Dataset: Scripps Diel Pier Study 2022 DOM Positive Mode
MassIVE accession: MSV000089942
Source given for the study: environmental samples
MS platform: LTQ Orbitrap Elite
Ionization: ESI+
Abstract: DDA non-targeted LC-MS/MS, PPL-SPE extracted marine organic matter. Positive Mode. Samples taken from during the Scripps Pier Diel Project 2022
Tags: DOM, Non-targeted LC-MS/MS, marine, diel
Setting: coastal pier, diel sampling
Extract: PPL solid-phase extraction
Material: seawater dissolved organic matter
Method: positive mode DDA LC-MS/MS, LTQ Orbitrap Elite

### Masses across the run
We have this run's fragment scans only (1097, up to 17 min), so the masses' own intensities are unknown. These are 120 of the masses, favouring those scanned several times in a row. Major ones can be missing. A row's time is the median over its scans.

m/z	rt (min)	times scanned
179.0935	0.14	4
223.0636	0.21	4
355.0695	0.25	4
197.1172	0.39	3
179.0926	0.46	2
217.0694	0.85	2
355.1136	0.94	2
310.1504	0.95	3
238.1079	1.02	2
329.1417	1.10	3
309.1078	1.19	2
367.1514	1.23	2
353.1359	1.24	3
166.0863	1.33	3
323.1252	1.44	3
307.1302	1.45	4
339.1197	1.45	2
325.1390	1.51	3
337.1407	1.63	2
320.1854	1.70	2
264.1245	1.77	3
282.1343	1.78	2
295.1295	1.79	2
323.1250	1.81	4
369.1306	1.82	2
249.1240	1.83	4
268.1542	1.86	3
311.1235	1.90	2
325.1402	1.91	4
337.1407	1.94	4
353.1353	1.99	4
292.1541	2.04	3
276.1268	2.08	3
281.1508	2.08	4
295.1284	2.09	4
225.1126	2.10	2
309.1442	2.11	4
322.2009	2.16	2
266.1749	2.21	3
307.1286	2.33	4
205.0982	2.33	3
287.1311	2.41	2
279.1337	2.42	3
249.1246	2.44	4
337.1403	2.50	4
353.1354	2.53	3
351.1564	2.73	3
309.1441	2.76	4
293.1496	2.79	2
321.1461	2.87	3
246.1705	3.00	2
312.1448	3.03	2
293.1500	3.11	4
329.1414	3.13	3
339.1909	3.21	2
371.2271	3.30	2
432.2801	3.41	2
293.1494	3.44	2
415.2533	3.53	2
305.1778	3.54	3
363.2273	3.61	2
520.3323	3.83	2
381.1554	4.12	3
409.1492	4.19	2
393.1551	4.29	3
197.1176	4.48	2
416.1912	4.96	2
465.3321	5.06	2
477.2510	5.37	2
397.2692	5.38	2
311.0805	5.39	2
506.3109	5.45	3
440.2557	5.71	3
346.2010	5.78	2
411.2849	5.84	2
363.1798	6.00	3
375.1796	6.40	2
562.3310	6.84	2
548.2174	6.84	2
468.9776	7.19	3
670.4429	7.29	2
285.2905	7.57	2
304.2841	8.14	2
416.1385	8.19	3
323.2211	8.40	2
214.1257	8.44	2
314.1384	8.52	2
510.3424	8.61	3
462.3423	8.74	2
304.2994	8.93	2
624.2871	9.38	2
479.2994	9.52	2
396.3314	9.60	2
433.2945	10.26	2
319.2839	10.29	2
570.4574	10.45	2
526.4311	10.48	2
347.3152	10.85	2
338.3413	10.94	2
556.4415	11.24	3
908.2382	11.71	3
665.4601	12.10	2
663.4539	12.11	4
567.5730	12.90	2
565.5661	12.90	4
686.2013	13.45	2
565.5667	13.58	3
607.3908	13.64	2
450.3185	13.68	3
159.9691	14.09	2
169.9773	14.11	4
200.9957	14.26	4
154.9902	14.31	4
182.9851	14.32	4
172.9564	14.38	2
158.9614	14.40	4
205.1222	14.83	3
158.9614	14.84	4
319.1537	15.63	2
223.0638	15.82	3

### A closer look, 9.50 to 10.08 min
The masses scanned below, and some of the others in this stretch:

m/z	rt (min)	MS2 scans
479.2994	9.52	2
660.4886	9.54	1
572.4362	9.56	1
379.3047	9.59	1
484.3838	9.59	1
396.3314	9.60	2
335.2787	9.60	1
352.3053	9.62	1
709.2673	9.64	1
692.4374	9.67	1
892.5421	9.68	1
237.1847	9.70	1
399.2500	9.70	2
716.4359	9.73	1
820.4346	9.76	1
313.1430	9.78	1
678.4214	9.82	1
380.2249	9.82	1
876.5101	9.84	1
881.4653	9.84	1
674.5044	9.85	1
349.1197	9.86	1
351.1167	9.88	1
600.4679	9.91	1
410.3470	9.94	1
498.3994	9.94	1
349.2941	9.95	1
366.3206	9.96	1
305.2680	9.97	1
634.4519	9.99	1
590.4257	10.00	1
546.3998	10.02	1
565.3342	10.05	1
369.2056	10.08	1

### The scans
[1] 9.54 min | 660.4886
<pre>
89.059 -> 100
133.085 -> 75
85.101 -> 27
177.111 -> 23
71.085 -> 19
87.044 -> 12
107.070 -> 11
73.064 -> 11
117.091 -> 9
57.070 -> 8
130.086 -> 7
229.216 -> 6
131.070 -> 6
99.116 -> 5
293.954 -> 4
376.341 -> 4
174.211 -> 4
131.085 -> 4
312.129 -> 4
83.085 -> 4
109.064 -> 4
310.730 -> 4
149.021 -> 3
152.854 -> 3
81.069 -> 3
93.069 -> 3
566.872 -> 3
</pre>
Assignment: [M+NH4]+ of C32H66O12; a weak lead is CCCCCCCCCCOCCOCCOCCOCCOCCOCCOCCOCCOCCOCCOCCO or something close to it.
Peak assignments: 57.070 C4H9+ | 71.085 C5H11+ | 73.064 C4H9O+ | 85.101 C6H13+ | 87.044 C4H7O2+ | 89.059 C4H9O2+ | 99.116 C7H15+ | 107.070 C4H11O3+ | 117.091 C6H13O2+ | 131.070 C6H11O3+ | 133.085 C6H13O3+ | 177.111 C8H17O4+ | 229.216 C14H29O2+ | 376.341 C21H46NO4+

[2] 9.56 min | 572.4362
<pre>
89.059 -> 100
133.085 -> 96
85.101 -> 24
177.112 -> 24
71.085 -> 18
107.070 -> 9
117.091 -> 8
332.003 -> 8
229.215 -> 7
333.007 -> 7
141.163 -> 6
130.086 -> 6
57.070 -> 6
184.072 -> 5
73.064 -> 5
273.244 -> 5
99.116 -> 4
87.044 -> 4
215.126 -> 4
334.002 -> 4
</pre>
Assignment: Ion formula C28H62NO10+; adduct and structure open. Class: Organooxygen compounds.
Peak assignments: 57.070 C4H9+ | 71.085 C5H11+ | 73.064 C4H9O+ | 85.101 C6H13+ | 87.044 C4H7O2+ | 89.059 C4H9O2+ | 99.116 C7H15+ | 107.070 C4H11O3+ | 117.091 C6H13O2+ | 133.085 C6H13O3+ | 141.163 C10H21+ | 177.112 C8H17O4+ | 229.215 C14H29O2+

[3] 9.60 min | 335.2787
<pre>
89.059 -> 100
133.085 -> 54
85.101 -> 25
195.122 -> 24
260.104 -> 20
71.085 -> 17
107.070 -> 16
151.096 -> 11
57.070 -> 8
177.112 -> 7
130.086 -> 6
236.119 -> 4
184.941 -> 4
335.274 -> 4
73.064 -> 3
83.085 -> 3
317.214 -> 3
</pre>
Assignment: Ion C18H39O5+, likely [M+H]+ of C18H38O5; structure open. Class: Organooxygen compounds.
Peak assignments: 57.070 C4H9+ | 71.085 C5H11+ | 85.101 C6H13+ | 107.070 C4H11O3+ | 151.096 C6H15O4+ | 195.122 C8H19O5+ | 335.274 C18H39O5+ (precursor)

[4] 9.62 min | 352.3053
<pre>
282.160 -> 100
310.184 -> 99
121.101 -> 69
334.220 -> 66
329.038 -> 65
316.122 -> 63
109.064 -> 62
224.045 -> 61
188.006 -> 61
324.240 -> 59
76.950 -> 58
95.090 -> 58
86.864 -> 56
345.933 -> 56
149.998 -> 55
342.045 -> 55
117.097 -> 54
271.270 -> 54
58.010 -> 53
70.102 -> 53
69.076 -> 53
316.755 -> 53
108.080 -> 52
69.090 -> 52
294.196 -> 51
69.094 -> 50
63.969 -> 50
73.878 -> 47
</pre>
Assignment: Ion formula C18H42NO5+; adduct and structure open. Another ion of the same compound would help confirm this.

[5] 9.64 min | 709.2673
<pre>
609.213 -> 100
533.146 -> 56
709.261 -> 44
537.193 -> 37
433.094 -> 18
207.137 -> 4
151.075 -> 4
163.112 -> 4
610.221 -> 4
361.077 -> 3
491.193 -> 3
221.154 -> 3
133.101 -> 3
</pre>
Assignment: Best ion formula, uncertain: C32H46NaO16+.
Peak assignments: 151.075 C9H11O2+ | 207.137 C13H19O2+ | 433.094 C15H22NaO13+ | 533.146 C20H30NaO15+ | 537.193 C24H34NaO12+ | 609.213 C27H38NaO14+ | 709.261 C32H46NaO16+ (precursor)

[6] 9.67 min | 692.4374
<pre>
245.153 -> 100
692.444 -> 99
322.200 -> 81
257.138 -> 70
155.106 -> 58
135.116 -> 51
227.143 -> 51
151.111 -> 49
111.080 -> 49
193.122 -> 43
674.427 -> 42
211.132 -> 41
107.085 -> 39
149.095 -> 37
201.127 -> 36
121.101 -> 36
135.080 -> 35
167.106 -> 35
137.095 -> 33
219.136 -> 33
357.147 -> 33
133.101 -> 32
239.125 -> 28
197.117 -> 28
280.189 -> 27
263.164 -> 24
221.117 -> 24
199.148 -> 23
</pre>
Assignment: Small ions: 155.106 C9H15O2+, 151.111 C10H15O+, 149.095 C10H13O+, 137.095 C9H13O+, 135.116 C10H15+, 135.080 C9H11O+, 121.101 C9H13+, 111.080 C7H11O+, 107.085 C8H11+.

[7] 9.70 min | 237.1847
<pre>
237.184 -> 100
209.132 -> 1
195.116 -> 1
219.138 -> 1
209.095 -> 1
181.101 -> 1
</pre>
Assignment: Best ion formula, uncertain: C15H25O2+. The call may need more than this one scan.

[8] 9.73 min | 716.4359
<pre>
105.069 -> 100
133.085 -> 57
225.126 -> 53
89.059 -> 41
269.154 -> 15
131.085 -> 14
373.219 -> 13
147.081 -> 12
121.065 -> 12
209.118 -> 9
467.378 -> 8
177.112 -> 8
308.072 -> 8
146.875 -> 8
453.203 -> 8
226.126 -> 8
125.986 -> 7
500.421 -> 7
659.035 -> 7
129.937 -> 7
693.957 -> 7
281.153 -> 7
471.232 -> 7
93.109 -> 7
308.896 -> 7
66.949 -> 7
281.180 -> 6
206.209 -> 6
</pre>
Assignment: Best ion formula, uncertain: C40H62NO10+.
Peak assignments: 105.069 C8H9+ | 121.065 C8H9O+ | 131.085 C10H11+ | 147.081 C10H11O+ | 225.126 C16H17O+ | 269.154 C18H21O2+ | 281.153 C19H21O2+

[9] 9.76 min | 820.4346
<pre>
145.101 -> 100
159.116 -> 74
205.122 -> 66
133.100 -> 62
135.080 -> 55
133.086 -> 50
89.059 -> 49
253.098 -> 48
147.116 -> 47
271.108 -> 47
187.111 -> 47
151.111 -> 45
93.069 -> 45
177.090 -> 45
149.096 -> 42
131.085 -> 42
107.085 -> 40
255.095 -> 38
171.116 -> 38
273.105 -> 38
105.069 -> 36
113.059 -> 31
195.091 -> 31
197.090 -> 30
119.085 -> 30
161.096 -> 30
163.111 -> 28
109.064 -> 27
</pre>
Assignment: Small ions: 171.116 C13H15+, 163.111 C11H15O+, 159.116 C12H15+, 151.111 C10H15O+, 149.096 C10H13O+, 147.116 C11H15+, 145.101 C11H13+, 135.080 C9H11O+, 133.100 C10H13+, 133.086 C6H13O3+, 131.085 C10H11+, 119.085 C9H11+, 113.059 C6H9O2+, 109.064 C7H9O+, 107.085 C8H11+, 105.069 C8H9+, 93.069 C7H9+, 89.059 C4H9O2+.

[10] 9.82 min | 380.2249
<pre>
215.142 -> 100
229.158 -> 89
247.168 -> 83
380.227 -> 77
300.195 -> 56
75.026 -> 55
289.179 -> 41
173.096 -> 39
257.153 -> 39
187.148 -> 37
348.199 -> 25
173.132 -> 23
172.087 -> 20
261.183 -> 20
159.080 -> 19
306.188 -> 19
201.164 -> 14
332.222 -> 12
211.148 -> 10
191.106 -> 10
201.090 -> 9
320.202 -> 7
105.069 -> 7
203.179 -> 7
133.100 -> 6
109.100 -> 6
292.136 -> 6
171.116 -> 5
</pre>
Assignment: Precursor loses CH4O to 348.199. Ranked ion formulas (unconfirmed): C21H34NO3S+, score 0.89. Top candidate: [M+H]+ of C21H33NO3S. Under C21H34NO3S+: fragments: 348.199 C20H30NO2S+, 306.188 C18H28NOS+, 300.195 C19H26NO2+, 292.136 C16H22NO2S+, 289.179 C18H25O3+, 261.183 C17H25O2+, 257.153 C17H21O2+, 247.168 C16H23O2+, 229.158 C16H21O+, 215.142 C15H19O+, 211.148 C16H19+, 203.179 C15H23+, 201.164 C15H21+, 201.090 C13H13O2+, 191.106 C12H15O2+, 187.148 C14H19+, 173.132 C13H17+, 173.096 C12H13O+, 171.116 C13H15+, 159.080 C11H11O+, 133.100 C10H13+, 109.100 C8H13+, 105.069 C8H9+, 75.026 C3H7S+.

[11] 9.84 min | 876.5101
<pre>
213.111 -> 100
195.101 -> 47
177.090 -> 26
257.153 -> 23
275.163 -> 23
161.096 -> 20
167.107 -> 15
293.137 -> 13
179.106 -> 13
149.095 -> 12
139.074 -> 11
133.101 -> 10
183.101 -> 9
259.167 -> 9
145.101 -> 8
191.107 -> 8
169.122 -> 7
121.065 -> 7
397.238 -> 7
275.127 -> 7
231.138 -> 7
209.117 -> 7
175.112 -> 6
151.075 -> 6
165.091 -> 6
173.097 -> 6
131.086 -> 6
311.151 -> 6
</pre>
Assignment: Formula C47H70O14, ion [M+NH4]+. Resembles pectenotoxin 2 (CC1=CC(C)CC2(C)CCC(O2)C23CCC(C)(CC(O2)C2OC(C)(CC2=O)C(O)C2CCC4(CCCC(O4)C(C)C(=O)OC4CC(C5(O)OCCC(C)C5O)OC4C=C1)O2)O3) but not peak for peak; possibly an isomer. Class: Macrolides and analogues.
Peak assignments: 133.101 C10H13+ | 139.074 C8H11O2+ | 149.095 C10H13O+ | 161.096 C11H13O+ | 165.091 C10H13O2+ | 167.107 C10H15O2+ | 169.122 C10H17O2+ | 177.090 C11H13O2+ | 179.106 C11H15O2+ | 183.101 C10H15O3+ | 191.107 C12H15O2+ | 195.101 C11H15O3+ | 209.117 C12H17O3+ | 213.111 C11H17O4+ | 231.138 C15H19O2+ | 257.153 C17H21O2+ | 259.167 C17H23O2+ | 275.127 C16H19O4+ | 275.163 C17H23O3+ | 293.137 C16H21O5+

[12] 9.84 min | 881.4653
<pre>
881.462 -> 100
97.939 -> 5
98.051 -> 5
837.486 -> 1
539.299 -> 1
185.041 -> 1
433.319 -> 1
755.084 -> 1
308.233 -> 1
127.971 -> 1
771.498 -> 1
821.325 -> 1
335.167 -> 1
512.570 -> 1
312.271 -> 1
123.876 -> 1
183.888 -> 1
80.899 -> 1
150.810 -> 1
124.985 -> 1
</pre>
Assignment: Comes out with scan 11, and the two masses fit one molecule, C47H70O14, as [M+NH4]+ there and [M+Na]+ here. The ion is then C47H70NaO14+.

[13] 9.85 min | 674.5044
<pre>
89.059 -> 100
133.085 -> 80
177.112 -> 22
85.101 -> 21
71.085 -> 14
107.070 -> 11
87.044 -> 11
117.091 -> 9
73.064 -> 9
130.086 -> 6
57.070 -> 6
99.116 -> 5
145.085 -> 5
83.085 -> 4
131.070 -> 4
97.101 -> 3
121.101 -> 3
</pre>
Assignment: [M+NH4]+ of C33H68O12; a weak lead is CCCCCCCCCCCOCCOCCOCCOCCOCCOCCOCCOCCOCCOCCOCCO or something close to it.
Peak assignments: 57.070 C4H9+ | 71.085 C5H11+ | 73.064 C4H9O+ | 85.101 C6H13+ | 87.044 C4H7O2+ | 89.059 C4H9O2+ | 99.116 C7H15+ | 107.070 C4H11O3+ | 117.091 C6H13O2+ | 133.085 C6H13O3+ | 145.085 C7H13O3+ | 177.112 C8H17O4+

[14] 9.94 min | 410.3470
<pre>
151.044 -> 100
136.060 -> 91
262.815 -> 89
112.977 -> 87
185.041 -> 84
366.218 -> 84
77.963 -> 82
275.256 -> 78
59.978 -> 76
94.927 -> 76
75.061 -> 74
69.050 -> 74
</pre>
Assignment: Ion formula C21H48NO6+; adduct and structure open. This scan alone may not settle the call.

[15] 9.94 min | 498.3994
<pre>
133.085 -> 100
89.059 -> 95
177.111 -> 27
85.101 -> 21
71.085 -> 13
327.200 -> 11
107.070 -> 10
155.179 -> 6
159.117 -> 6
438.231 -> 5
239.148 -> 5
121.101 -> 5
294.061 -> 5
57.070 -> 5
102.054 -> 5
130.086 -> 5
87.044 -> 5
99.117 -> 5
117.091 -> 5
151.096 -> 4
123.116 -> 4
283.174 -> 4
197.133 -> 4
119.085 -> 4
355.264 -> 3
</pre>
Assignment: [M+NH4]+ of C25H52O8; a weak lead is CCCCCCCCCCCOCCOCCOCCOCCOCCOCCOCCO or something close to it. Class: Organooxygen compounds.
Peak assignments: 57.070 C4H9+ | 71.085 C5H11+ | 85.101 C6H13+ | 87.044 C4H7O2+ | 89.059 C4H9O2+ | 99.117 C7H15+ | 107.070 C4H11O3+ | 117.091 C6H13O2+ | 121.101 C9H13+ | 123.116 C9H15+ | 133.085 C6H13O3+ | 151.096 C6H15O4+ | 155.179 C11H23+ | 159.117 C12H15+ | 177.111 C8H17O4+ | 239.148 C10H23O6+ | 283.174 C12H27O7+ | 327.200 C14H31O8+

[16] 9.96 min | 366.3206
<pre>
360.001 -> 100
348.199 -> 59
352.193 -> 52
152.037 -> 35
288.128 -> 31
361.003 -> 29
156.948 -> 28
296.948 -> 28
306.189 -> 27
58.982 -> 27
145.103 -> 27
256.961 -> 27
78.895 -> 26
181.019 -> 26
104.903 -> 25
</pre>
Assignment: Ion formula C19H44NO5+; adduct and structure open. This scan alone may not settle the call.

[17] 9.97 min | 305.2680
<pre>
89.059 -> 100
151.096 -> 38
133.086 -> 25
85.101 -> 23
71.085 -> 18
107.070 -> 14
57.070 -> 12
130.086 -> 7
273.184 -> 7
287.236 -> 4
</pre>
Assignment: [M+H]+ of C17H36O4; a weak lead is 2-[2-(2-undecoxyethoxy)ethoxy]ethanol, CCCCCCCCCCCOCCOCCOCCO or something close to it.
Peak assignments: 57.070 C4H9+ | 71.085 C5H11+ | 85.101 C6H13+ | 107.070 C4H11O3+ | 151.096 C6H15O4+

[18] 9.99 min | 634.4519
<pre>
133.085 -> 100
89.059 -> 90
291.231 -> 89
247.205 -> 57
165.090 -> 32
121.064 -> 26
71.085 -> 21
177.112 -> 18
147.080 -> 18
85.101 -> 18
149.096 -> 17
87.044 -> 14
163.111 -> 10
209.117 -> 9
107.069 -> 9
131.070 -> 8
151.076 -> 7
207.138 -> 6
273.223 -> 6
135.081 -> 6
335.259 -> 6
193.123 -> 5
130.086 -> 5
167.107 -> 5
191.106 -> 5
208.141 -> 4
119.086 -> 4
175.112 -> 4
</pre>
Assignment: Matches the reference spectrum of Nonoxynol-9. Formula C33H60O10, ion [M+NH4]+, structure C(COCCOCCOCCOCCOCCOCCOc1ccc(CCCCCCCCC)cc1)OCCOCCO.
Peak assignments: 71.085 C5H11+ (piece *CCCCC) | 85.101 C6H13+ (piece *CCCCCC) | 87.044 C4H7O2+ | 89.059 C4H9O2+ (piece *CCOCCO) | 107.069 C4H11O3+ (piece *OCCOCCO) | 119.086 C9H11+ | 121.064 C8H9O+ | 131.070 C6H11O3+ | 133.085 C6H13O3+ (piece *CCOCCOCCO) | 135.081 C9H11O+ | 147.080 C10H11O+ | 149.096 C10H13O+ | 163.111 C11H15O+ | 165.090 C10H13O2+ | 177.112 C8H17O4+ (piece *CCOCCOCCOCCO) | 191.106 C12H15O2+ | 193.123 C12H17O2+ | 209.117 C12H17O3+ | 247.205 C17H27O+ (piece *CCOc1ccc(CCCCCCCCC)cc1) | 291.231 C19H31O2+ (piece *CCOCCOc1ccc(CCCCCCCCC)cc1)

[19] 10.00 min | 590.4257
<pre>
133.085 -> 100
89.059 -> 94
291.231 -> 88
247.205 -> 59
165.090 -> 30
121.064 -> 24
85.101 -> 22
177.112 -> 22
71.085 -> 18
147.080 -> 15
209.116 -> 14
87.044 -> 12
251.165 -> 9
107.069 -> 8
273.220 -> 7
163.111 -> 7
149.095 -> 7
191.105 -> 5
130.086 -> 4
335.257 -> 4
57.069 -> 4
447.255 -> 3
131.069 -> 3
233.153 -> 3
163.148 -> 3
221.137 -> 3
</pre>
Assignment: [M+NH4]+ of C31H56O9; a weak lead is CCCCCCCCCc1ccc(OCCOCCOCCOCCOCCOCCOCCOCCO)cc1 or something close to it. Class: Phenol ethers.
Peak assignments: 71.085 C5H11+ | 85.101 C6H13+ | 87.044 C4H7O2+ | 107.069 C4H11O3+ | 121.064 C8H9O+ | 147.080 C10H11O+ | 149.095 C10H13O+ | 163.111 C11H15O+ | 165.090 C10H13O2+ | 191.105 C12H15O2+ | 209.116 C12H17O3+ | 247.205 C17H27O+ | 273.220 C19H29O+ | 291.231 C19H31O2+
Structure candidates for C31H56O9 [M+NH4]+, most likely first: CCCCCCCCCc1ccc(OCCOCCOCCOCCOCCOCCOCCOCCO)cc1, p=0.30 | CCCCCCC(C)(C)c1ccc(OCCOCCOCCOCCOCCOCCOCCOCCO)cc1, p=0.20 | not listed, p=0.50

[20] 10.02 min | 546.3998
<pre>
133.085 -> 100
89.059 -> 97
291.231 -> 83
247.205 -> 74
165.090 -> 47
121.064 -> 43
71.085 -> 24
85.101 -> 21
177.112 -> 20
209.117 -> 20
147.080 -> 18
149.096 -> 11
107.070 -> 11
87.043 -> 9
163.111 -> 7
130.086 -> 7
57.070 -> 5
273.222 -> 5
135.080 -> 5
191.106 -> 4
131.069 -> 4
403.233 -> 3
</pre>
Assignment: Ion formula C29H56NO8+; adduct and structure open. Class: Benzene and substituted derivatives.
Peak assignments: 57.070 C4H9+ | 71.085 C5H11+ | 85.101 C6H13+ | 87.043 C4H7O2+ | 107.070 C4H11O3+ | 121.064 C8H9O+ | 135.080 C9H11O+ | 147.080 C10H11O+ | 149.096 C10H13O+ | 163.111 C11H15O+ | 165.090 C10H13O2+ | 191.106 C12H15O2+ | 209.117 C12H17O3+ | 247.205 C17H27O+ | 291.231 C19H31O2+

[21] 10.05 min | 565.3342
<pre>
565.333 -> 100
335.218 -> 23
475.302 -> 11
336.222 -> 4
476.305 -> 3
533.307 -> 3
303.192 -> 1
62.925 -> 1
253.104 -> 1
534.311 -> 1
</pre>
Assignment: Ion C29H50NaO9+, likely [M+Na]+ of C29H50O9; structure open.
Peak assignments: 253.104 C11H18NaO5+ | 303.192 C17H28NaO3+ | 335.218 C18H32NaO4+ | 475.302 C26H44NaO6+ (loss of C3H6O3) | 533.307 C28H46NaO8+ (loss of CH4O) | 565.333 C29H50NaO9+ (precursor)

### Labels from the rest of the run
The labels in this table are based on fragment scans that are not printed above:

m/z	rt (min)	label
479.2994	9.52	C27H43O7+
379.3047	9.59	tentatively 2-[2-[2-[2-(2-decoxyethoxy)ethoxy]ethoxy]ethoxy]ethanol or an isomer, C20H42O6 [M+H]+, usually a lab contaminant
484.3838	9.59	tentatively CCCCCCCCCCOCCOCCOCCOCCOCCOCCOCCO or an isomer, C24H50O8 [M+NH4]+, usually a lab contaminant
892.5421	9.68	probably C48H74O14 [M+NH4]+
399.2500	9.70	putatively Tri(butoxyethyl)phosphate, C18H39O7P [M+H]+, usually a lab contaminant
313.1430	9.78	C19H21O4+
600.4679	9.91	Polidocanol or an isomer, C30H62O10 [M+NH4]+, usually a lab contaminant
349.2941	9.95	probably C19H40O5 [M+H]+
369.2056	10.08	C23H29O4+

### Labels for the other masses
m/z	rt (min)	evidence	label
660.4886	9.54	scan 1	tentatively CCCCCCCCCCOCCOCCOCCOCCOCCOCCOCCOCCOCCOCCOCCO or an isomer, C32H66O12 [M+NH4]+, usually a lab contaminant
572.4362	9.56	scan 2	C28H62NO10+
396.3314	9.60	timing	probably [M+NH4]+ of the molecule that gives 379.3047 (C20H42O6), usually a lab contaminant
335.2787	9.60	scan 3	probably C18H38O5 [M+H]+
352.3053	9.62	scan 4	probably C18H42NO5+
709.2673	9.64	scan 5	tentatively C32H46NaO16+
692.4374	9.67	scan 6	unlabelled
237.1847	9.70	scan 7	tentatively C15H25O2+
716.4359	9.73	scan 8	tentatively C40H62NO10+
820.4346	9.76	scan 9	unlabelled
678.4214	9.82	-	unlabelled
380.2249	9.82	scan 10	unlabelled
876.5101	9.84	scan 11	tentatively pectenotoxin 2 or an isomer, C47H70O14 [M+NH4]+
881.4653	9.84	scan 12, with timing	probably [M+Na]+ of the molecule that gives 876.5101 (tentatively pectenotoxin 2 or an isomer)
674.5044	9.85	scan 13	tentatively CCCCCCCCCCCOCCOCCOCCOCCOCCOCCOCCOCCOCCOCCOCCO or an isomer, C33H68O12 [M+NH4]+, usually a lab contaminant
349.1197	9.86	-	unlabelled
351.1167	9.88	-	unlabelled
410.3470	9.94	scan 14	probably C21H48NO6+
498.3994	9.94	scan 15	tentatively CCCCCCCCCCCOCCOCCOCCOCCOCCOCCOCCO or an isomer, C25H52O8 [M+NH4]+, usually a lab contaminant
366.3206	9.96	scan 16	probably C19H44NO5+
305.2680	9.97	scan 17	tentatively 2-[2-(2-undecoxyethoxy)ethoxy]ethanol or an isomer, C17H36O4 [M+H]+, usually a lab contaminant
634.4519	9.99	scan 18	putatively Nonoxynol-9, C33H60O10 [M+NH4]+, usually a lab contaminant
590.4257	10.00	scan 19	tentatively CCCCCCCCCc1ccc(OCCOCCOCCOCCOCCOCCOCCOCCO)cc1 or an isomer, C31H56O9 [M+NH4]+, usually a lab contaminant
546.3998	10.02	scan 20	C29H56NO8+
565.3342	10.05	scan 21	probably C29H50O9 [M+Na]+

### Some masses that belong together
- At 9.59 min, 2 masses probably come from one molecule, tentatively 2-[2-[2-[2-(2-decoxyethoxy)ethoxy]ethoxy]ethoxy]ethanol or an isomer (C20H42O6), usually a lab contaminant: 379.3047 [M+H]+ and 396.3314 [M+NH4]+.
- At 9.84 min, 2 masses probably come from one molecule, tentatively pectenotoxin 2 or an isomer (C47H70O14): 876.5101 [M+NH4]+ and 881.4653 [M+Na]+.